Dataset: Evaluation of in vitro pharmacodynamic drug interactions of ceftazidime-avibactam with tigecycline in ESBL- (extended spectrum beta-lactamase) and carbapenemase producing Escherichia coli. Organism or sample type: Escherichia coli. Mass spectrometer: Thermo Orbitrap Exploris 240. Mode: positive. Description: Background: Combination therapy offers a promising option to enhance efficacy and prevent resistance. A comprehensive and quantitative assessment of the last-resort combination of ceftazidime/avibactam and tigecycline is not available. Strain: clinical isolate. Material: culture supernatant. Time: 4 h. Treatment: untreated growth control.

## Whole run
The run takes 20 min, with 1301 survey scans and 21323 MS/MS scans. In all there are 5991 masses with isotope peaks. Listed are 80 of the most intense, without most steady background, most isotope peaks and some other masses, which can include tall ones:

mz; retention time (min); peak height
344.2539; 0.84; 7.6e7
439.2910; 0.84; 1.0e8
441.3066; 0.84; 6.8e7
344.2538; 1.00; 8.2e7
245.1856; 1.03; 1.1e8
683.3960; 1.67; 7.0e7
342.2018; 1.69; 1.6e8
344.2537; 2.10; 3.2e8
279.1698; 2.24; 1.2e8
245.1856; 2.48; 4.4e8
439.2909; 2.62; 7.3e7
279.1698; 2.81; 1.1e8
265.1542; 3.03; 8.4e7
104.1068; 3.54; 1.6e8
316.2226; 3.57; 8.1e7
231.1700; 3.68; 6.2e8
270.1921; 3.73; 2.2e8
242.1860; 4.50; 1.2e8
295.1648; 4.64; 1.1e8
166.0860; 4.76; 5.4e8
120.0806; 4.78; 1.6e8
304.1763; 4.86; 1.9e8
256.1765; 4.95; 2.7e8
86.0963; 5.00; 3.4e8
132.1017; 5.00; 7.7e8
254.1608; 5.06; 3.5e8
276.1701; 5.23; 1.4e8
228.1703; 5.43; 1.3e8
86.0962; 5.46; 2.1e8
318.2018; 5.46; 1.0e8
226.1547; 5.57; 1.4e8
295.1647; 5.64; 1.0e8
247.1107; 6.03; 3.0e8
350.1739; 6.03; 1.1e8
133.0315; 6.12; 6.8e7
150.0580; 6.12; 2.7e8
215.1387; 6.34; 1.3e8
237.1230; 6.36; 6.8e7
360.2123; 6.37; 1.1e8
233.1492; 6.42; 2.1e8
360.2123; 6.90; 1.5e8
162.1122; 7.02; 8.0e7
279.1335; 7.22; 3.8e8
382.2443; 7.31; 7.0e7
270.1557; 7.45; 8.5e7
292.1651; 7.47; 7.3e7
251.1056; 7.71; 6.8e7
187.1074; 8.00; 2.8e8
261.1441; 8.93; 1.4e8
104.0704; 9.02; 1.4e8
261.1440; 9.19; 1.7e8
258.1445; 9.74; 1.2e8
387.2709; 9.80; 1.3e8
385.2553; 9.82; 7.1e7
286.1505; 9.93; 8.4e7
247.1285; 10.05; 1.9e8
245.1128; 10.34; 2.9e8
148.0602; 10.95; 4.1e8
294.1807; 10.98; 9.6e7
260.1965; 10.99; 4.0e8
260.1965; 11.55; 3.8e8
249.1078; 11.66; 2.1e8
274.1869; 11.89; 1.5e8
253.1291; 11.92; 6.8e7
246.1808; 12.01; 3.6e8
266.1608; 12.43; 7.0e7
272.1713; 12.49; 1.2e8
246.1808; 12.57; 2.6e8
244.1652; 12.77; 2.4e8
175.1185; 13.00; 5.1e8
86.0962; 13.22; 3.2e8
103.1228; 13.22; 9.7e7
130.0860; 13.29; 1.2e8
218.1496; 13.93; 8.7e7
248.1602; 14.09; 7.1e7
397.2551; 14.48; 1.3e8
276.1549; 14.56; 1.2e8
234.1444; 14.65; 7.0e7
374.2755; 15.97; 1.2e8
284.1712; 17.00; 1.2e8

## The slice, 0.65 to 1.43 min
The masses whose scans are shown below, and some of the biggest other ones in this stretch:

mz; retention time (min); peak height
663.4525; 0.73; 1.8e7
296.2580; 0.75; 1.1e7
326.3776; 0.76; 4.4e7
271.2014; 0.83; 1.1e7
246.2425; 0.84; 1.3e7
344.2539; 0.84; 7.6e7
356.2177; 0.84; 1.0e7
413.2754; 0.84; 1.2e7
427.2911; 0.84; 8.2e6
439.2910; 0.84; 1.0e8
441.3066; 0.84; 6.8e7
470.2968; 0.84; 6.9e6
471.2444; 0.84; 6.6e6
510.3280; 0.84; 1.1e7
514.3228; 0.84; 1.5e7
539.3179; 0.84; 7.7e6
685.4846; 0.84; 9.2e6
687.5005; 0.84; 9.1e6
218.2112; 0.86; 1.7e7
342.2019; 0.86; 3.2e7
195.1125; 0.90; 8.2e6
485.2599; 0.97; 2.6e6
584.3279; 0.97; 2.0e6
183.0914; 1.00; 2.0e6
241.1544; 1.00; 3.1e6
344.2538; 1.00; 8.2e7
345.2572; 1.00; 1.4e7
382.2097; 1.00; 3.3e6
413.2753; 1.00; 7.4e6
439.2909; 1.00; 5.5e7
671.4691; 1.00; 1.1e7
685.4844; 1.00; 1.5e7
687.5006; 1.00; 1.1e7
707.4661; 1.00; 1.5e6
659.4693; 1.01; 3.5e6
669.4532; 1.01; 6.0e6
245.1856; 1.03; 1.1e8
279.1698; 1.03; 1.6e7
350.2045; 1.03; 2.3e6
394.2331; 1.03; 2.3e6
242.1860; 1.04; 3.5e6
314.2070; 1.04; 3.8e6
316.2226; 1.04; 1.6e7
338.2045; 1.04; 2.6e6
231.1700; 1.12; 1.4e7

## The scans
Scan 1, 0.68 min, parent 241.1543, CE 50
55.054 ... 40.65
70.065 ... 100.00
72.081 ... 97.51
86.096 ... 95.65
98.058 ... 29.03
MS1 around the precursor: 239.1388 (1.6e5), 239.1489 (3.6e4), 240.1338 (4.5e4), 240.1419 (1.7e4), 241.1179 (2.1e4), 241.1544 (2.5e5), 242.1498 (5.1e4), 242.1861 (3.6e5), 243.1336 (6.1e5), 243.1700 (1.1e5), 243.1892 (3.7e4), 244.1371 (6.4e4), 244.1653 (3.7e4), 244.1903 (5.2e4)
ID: The ion is C12H21N2O3+.
Peak assignments: 55.054 C4H7+ (C8H14N2O3 lost); 70.065 C4H8N+ (C8H13NO3 lost); 72.081 C4H10N+ (C8H11NO3 lost); 86.096 C5H12N+ (C7H9NO3 lost)

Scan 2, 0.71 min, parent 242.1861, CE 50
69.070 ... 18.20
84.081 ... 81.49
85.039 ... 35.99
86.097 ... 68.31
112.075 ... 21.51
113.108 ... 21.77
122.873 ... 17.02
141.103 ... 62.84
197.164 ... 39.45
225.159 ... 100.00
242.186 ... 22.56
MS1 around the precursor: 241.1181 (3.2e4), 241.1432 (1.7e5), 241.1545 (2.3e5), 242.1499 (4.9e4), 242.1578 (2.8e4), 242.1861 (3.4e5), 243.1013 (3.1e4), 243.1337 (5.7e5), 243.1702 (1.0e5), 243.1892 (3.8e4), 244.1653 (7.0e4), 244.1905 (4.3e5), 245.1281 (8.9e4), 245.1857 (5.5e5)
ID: Likely formula C12H23N3O2 ([M+H]+, ion C12H24N3O2+).
Peak assignments: 69.070 C5H9+ (C7H15N3O2 lost); 84.081 C5H10N+ (C7H14N2O2 lost); 85.039 C3H5N2O+ (C9H19NO lost); 86.097 C5H12N+ (C7H12N2O2 lost); 112.075 C6H10NO+ (C6H14N2O lost); 113.108 C6H13N2+ (C6H11NO2 lost); 141.103 C7H13N2O+ (C5H11NO lost); 197.164 C11H21N2O+ (CH3NO lost); 225.159 C12H21N2O2+ (NH3 lost); 242.186 C12H24N3O2+ (precursor)
Ranked candidates for C12H23N3O2 [M+H]+: 3-(4-aminobutyl)-6-(2-methylpropyl)piperazine-2,5-dione, CC(C)CC1NC(=O)C(CCCCN)NC1=O 0.34; 3-(4-aminobutyl)-6-[(2S)-butan-2-yl]piperazine-2,5-dione, CCC(C)C1NC(=O)C(CCCCN)NC1=O (in silico) 0.12; not listed 0.54

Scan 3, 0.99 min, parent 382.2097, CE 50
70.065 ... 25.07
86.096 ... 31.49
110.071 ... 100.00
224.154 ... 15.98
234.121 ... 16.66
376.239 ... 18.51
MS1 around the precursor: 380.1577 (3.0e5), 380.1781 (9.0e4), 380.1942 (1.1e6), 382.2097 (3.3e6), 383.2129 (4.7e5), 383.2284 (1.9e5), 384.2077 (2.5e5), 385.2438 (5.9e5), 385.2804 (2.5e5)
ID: Tentatively Leu-Ile-Val, CCC(C)C(NC(=O)C(N)CC(C)C)C(=O)NC(C(=O)O)C(C)C or a related isomer (C17H33N3O4, [M+K]+). Another ion of the same compound would help confirm this.
Peak assignments: 70.065 C4H8N+; 86.096 C5H12N+; 110.071 C5H8N3+

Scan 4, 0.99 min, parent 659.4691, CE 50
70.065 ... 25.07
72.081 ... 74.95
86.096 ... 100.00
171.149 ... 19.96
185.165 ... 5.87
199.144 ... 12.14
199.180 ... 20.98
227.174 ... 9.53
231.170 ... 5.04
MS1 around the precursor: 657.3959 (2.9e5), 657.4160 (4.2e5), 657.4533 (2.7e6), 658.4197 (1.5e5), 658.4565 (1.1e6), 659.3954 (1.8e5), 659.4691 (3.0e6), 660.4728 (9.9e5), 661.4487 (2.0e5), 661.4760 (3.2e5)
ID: Ion formula probably C32H63N6O8+.
Peak assignments: 70.065 C4H8N+; 72.081 C4H10N+; 86.096 C5H12N+; 171.149 C9H19N2O+; 185.165 C10H21N2O+; 199.144 C10H19N2O2+; 199.180 C11H23N2O+; 231.170 C11H23N2O3+
Ranked candidates for C16H31N3O4 [2M+H]+: Val-Leu-Val, CC(C)CC(NC(=O)C(N)C(C)C)C(=O)NC(C(=O)O)C(C)C 0.18; Val-Val-Ile, CCC(C)C(NC(=O)C(NC(=O)C(N)C(C)C)C(C)C)C(=O)O 0.08; Val-Ile-Val, CCC(C)C(NC(=O)C(N)C(C)C)C(=O)NC(C(=O)O)C(C)C 0.05; Val-Val-Leu, CC(C)CC(NC(=O)C(NC(=O)C(N)C(C)C)C(C)C)C(=O)O 0.04; not listed 0.65

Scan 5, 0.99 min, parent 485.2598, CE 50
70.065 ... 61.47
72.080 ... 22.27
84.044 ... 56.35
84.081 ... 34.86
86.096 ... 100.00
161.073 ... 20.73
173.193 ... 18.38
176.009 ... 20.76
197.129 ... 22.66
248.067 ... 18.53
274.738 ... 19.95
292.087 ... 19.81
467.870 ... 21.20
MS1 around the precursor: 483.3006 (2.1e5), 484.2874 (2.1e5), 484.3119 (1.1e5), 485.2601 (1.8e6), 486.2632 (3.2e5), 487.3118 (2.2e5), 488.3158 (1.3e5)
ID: Ion formula probably C22H37N4O8+. A better scan would help confirm this.
Peak assignments: 70.065 C4H8N+; 72.080 C4H10N+; 84.044 C4H6NO+; 84.081 C5H10N+; 86.096 C5H12N+; 197.129 C10H17N2O2+; 248.067 C11H10N3O4+

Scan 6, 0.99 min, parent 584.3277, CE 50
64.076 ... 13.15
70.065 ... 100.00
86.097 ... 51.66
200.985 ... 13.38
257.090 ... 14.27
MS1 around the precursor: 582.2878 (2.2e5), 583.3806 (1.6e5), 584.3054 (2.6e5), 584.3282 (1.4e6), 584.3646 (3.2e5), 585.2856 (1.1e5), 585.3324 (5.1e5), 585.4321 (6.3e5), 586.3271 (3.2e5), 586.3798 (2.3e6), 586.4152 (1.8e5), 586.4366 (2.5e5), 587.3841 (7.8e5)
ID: Fragments with one fitting formula: 86.097 C5H12N+, 70.065 C4H8N+.

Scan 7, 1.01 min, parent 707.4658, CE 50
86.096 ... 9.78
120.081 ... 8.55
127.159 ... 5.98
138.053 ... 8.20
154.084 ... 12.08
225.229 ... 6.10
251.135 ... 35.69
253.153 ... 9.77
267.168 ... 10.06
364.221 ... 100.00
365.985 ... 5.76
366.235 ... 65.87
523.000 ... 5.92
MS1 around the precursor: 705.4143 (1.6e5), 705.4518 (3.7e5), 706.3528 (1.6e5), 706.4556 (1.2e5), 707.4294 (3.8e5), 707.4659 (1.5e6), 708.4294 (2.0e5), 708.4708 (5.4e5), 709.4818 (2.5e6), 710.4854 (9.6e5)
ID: Fragments with one fitting formula: 120.081 C8H10N+, 86.096 C5H12N+.

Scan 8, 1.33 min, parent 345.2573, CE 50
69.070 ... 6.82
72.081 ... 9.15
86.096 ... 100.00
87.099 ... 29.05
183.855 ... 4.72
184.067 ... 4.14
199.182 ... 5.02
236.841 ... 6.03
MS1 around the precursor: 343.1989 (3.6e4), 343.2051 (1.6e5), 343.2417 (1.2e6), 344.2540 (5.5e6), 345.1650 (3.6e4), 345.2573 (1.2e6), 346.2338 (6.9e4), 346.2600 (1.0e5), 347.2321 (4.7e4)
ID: Tentatively Leu-Ile-Val, CCC(C)C(NC(=O)C(N)CC(C)C)C(=O)NC(C(=O)O)C(C)C or a related isomer (C17H33N3O4, [M+H]+). The selected precursor is its M+1 isotope peak.

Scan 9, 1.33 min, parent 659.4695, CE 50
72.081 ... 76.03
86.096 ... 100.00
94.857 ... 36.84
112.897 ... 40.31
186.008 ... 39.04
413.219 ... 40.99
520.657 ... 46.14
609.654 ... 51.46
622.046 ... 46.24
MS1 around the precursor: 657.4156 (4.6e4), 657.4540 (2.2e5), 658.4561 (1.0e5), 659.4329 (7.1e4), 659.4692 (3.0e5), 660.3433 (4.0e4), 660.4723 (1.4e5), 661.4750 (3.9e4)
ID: Ion formula probably C32H63N6O8+. A better scan would help confirm this.

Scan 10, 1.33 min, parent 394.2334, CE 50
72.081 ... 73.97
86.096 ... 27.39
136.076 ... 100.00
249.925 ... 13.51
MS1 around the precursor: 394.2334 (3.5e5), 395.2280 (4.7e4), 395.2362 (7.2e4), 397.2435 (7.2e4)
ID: Tentatively Tyr-Leu-Val, CC(C)CC(NC(=O)C(N)Cc1ccc(O)cc1)C(=O)NC(C(=O)O)C(C)C or a related isomer (C20H31N3O5, [M+H]+).
Peak assignments: 72.081 C4H10N+; 86.096 C5H12N+; 136.076 C8H10NO+

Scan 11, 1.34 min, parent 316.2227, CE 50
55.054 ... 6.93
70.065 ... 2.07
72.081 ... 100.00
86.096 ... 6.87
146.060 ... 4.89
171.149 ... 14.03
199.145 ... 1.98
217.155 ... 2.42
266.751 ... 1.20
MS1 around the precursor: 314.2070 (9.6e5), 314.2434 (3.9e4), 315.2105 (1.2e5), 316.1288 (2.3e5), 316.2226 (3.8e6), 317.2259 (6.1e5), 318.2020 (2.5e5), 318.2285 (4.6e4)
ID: Likely CC(C)C(N)C(=O)NC(C(=O)NC(C(=O)O)C(C)C)C(C)C or a close isomer (C15H29N3O4, [M+H]+). Likely class: Polypeptides.
Peak assignments: 55.054 C4H7+; 72.081 C4H10N+; 86.096 C5H12N+; 146.060 C9H8NO+; 171.149 C9H19N2O+ (C6H11NO3 lost)

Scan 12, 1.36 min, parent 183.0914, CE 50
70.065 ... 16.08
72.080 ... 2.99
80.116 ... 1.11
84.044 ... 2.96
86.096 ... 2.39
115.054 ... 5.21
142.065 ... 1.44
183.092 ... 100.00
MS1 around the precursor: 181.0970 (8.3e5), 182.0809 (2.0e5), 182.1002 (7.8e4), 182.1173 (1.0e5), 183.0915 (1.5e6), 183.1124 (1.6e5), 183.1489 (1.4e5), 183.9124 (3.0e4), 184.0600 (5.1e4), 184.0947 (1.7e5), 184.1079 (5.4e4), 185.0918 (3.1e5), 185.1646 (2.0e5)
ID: The ion is C12H11N2+.

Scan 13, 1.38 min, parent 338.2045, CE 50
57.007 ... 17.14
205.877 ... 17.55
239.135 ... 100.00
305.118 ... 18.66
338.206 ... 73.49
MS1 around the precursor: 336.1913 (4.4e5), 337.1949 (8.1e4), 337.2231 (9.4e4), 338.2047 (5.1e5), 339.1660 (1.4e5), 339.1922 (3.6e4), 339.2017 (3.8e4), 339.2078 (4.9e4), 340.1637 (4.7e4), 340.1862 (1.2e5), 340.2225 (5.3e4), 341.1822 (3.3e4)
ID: Appears at about the same time as scan 11, and together they fit one molecule, C15H29N3O4, as [M+H]+ there and [M+Na]+ here. The ion is then C15H29N3NaO4+.
Peak assignments: 239.135 C10H20N2NaO3+ (C5H9NO lost); 338.206 C15H29N3NaO4+ (precursor)
Ranked candidates for C15H29N3O4 [M+Na]+: Ile-Ala-Ile, CCC(C)C(N)C(=O)NC(C)C(=O)NC(C(=O)O)C(C)CC 0.28; Ala-Ile-Ile, CCC(C)C(NC(=O)C(NC(=O)C(C)N)C(C)CC)C(=O)O 0.04; not listed 0.68

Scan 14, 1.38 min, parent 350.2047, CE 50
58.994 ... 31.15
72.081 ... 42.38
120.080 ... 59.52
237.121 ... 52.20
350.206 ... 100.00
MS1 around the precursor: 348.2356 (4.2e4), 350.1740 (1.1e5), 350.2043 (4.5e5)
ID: Likely formula C16H29N3O4 ([M+Na]+, ion C16H29N3NaO4+). A better scan would help confirm this.
Peak assignments: 72.081 C4H10N+; 120.080 C8H10N+; 237.121 C10H18N2NaO3+ (C6H11NO lost); 350.206 C16H29N3NaO4+ (precursor)

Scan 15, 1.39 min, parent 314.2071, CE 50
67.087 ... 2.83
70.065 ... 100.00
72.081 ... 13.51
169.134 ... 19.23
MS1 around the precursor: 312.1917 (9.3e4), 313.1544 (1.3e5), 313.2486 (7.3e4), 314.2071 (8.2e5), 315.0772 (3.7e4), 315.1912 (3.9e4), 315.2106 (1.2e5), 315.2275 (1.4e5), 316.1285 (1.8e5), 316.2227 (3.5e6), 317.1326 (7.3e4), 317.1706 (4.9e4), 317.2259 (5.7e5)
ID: Tentatively Pro-Val-Val, CC(C)C(NC(=O)C(NC(=O)C1CCCN1)C(C)C)C(=O)O or a related isomer (C15H27N3O4, [M+H]+).
Peak assignments: 70.065 C4H8N+; 72.081 C4H10N+; 169.134 C9H17N2O+ (C6H11NO3 lost)

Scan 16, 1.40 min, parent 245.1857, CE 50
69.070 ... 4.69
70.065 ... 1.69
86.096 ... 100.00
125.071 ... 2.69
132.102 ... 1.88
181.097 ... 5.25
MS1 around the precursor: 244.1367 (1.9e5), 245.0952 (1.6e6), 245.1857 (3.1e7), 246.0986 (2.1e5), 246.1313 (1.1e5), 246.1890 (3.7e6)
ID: Tentatively H-Leu-Ile-OH, CCC(C)C(NC(=O)C(N)CC(C)C)C(=O)O or a related isomer (C12H24N2O3, [M+H]+). Likely class: Carboxylic acids and derivatives.
Peak assignments: 69.070 C5H9+ (C7H16N2O3 lost); 86.096 C5H12N+ (C7H13NO3 lost)

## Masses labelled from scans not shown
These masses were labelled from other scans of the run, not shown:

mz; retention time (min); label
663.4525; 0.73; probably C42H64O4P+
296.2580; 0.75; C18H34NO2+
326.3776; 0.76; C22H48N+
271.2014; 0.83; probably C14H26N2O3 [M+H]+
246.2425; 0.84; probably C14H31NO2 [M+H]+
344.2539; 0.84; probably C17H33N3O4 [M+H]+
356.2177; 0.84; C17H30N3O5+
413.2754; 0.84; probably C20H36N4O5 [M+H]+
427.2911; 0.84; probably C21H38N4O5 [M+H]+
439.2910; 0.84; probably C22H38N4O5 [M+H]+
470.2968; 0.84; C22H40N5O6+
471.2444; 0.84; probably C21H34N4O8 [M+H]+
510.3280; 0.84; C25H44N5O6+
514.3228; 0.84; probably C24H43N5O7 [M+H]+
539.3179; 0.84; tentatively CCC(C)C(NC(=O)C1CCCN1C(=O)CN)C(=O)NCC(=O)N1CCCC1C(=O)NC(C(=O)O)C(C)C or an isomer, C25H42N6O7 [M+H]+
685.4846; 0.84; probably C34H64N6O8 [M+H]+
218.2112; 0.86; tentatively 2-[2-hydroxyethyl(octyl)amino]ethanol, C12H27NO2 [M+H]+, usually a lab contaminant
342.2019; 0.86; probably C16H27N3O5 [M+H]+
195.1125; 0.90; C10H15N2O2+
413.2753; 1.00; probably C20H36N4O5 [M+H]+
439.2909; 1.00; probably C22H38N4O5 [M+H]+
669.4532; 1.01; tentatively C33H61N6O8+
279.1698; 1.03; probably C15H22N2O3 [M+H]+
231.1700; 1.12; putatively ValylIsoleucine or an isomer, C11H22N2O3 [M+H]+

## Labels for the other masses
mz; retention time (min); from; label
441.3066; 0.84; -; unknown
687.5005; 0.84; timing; probably [2M+H]+ of the molecule that gives 344.2539 (C17H33N3O4)
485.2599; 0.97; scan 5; tentatively C22H37N4O8+
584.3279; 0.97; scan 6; unknown
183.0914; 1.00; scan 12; probably C12H11N2+
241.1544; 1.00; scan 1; C12H21N2O3+
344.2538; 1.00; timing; probably [M+H]+ of the molecule that gives 382.2097 (tentatively Leu-Ile-Val or an isomer)
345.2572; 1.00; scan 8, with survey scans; probably an isotope peak of 344.2538
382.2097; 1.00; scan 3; tentatively Leu-Ile-Val or an isomer, C17H33N3O4 [M+K]+
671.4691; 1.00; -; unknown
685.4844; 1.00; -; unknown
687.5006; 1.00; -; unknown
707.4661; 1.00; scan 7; unknown
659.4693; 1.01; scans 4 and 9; tentatively C32H63N6O8+
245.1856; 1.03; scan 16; tentatively H-Leu-Ile-OH or an isomer, C12H24N2O3 [M+H]+
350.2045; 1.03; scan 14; probably C16H29N3O4 [M+Na]+
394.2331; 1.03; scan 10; tentatively Tyr-Leu-Val or an isomer, C20H31N3O5 [M+H]+
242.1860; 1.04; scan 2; probably C12H23N3O2 [M+H]+
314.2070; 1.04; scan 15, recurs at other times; tentatively Pro-Val-Val or an isomer, C15H27N3O4 [M+H]+ (perhaps background, or a peak's tail)
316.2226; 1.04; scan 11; likely CC(C)C(N)C(=O)NC(C(=O)NC(C(=O)O)C(C)C)C(C)C or an isomer, C15H29N3O4 [M+H]+
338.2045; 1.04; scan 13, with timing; probably [M+Na]+ of the molecule that gives 316.2226 (likely CC(C)C(N)C(=O)NC(C(=O)NC(C(=O)O)C(C)C)C(C)C or an isomer)

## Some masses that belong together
- At 0.84 min, 2 masses probably come from one molecule, C17H33N3O4: 344.2539 [M+H]+ and 687.5005 [2M+H]+.
- At 1.00 min, 2 masses probably come from one molecule, tentatively Leu-Ile-Val or an isomer (C17H33N3O4): 382.2097 [M+K]+ and 344.2538 [M+H]+.
- At 1.04 min, 2 masses probably come from one molecule, likely CC(C)C(N)C(=O)NC(C(=O)NC(C(=O)O)C(C)C)C(C)C or an isomer (C15H29N3O4): 316.2226 [M+H]+ and 338.2045 [M+Na]+.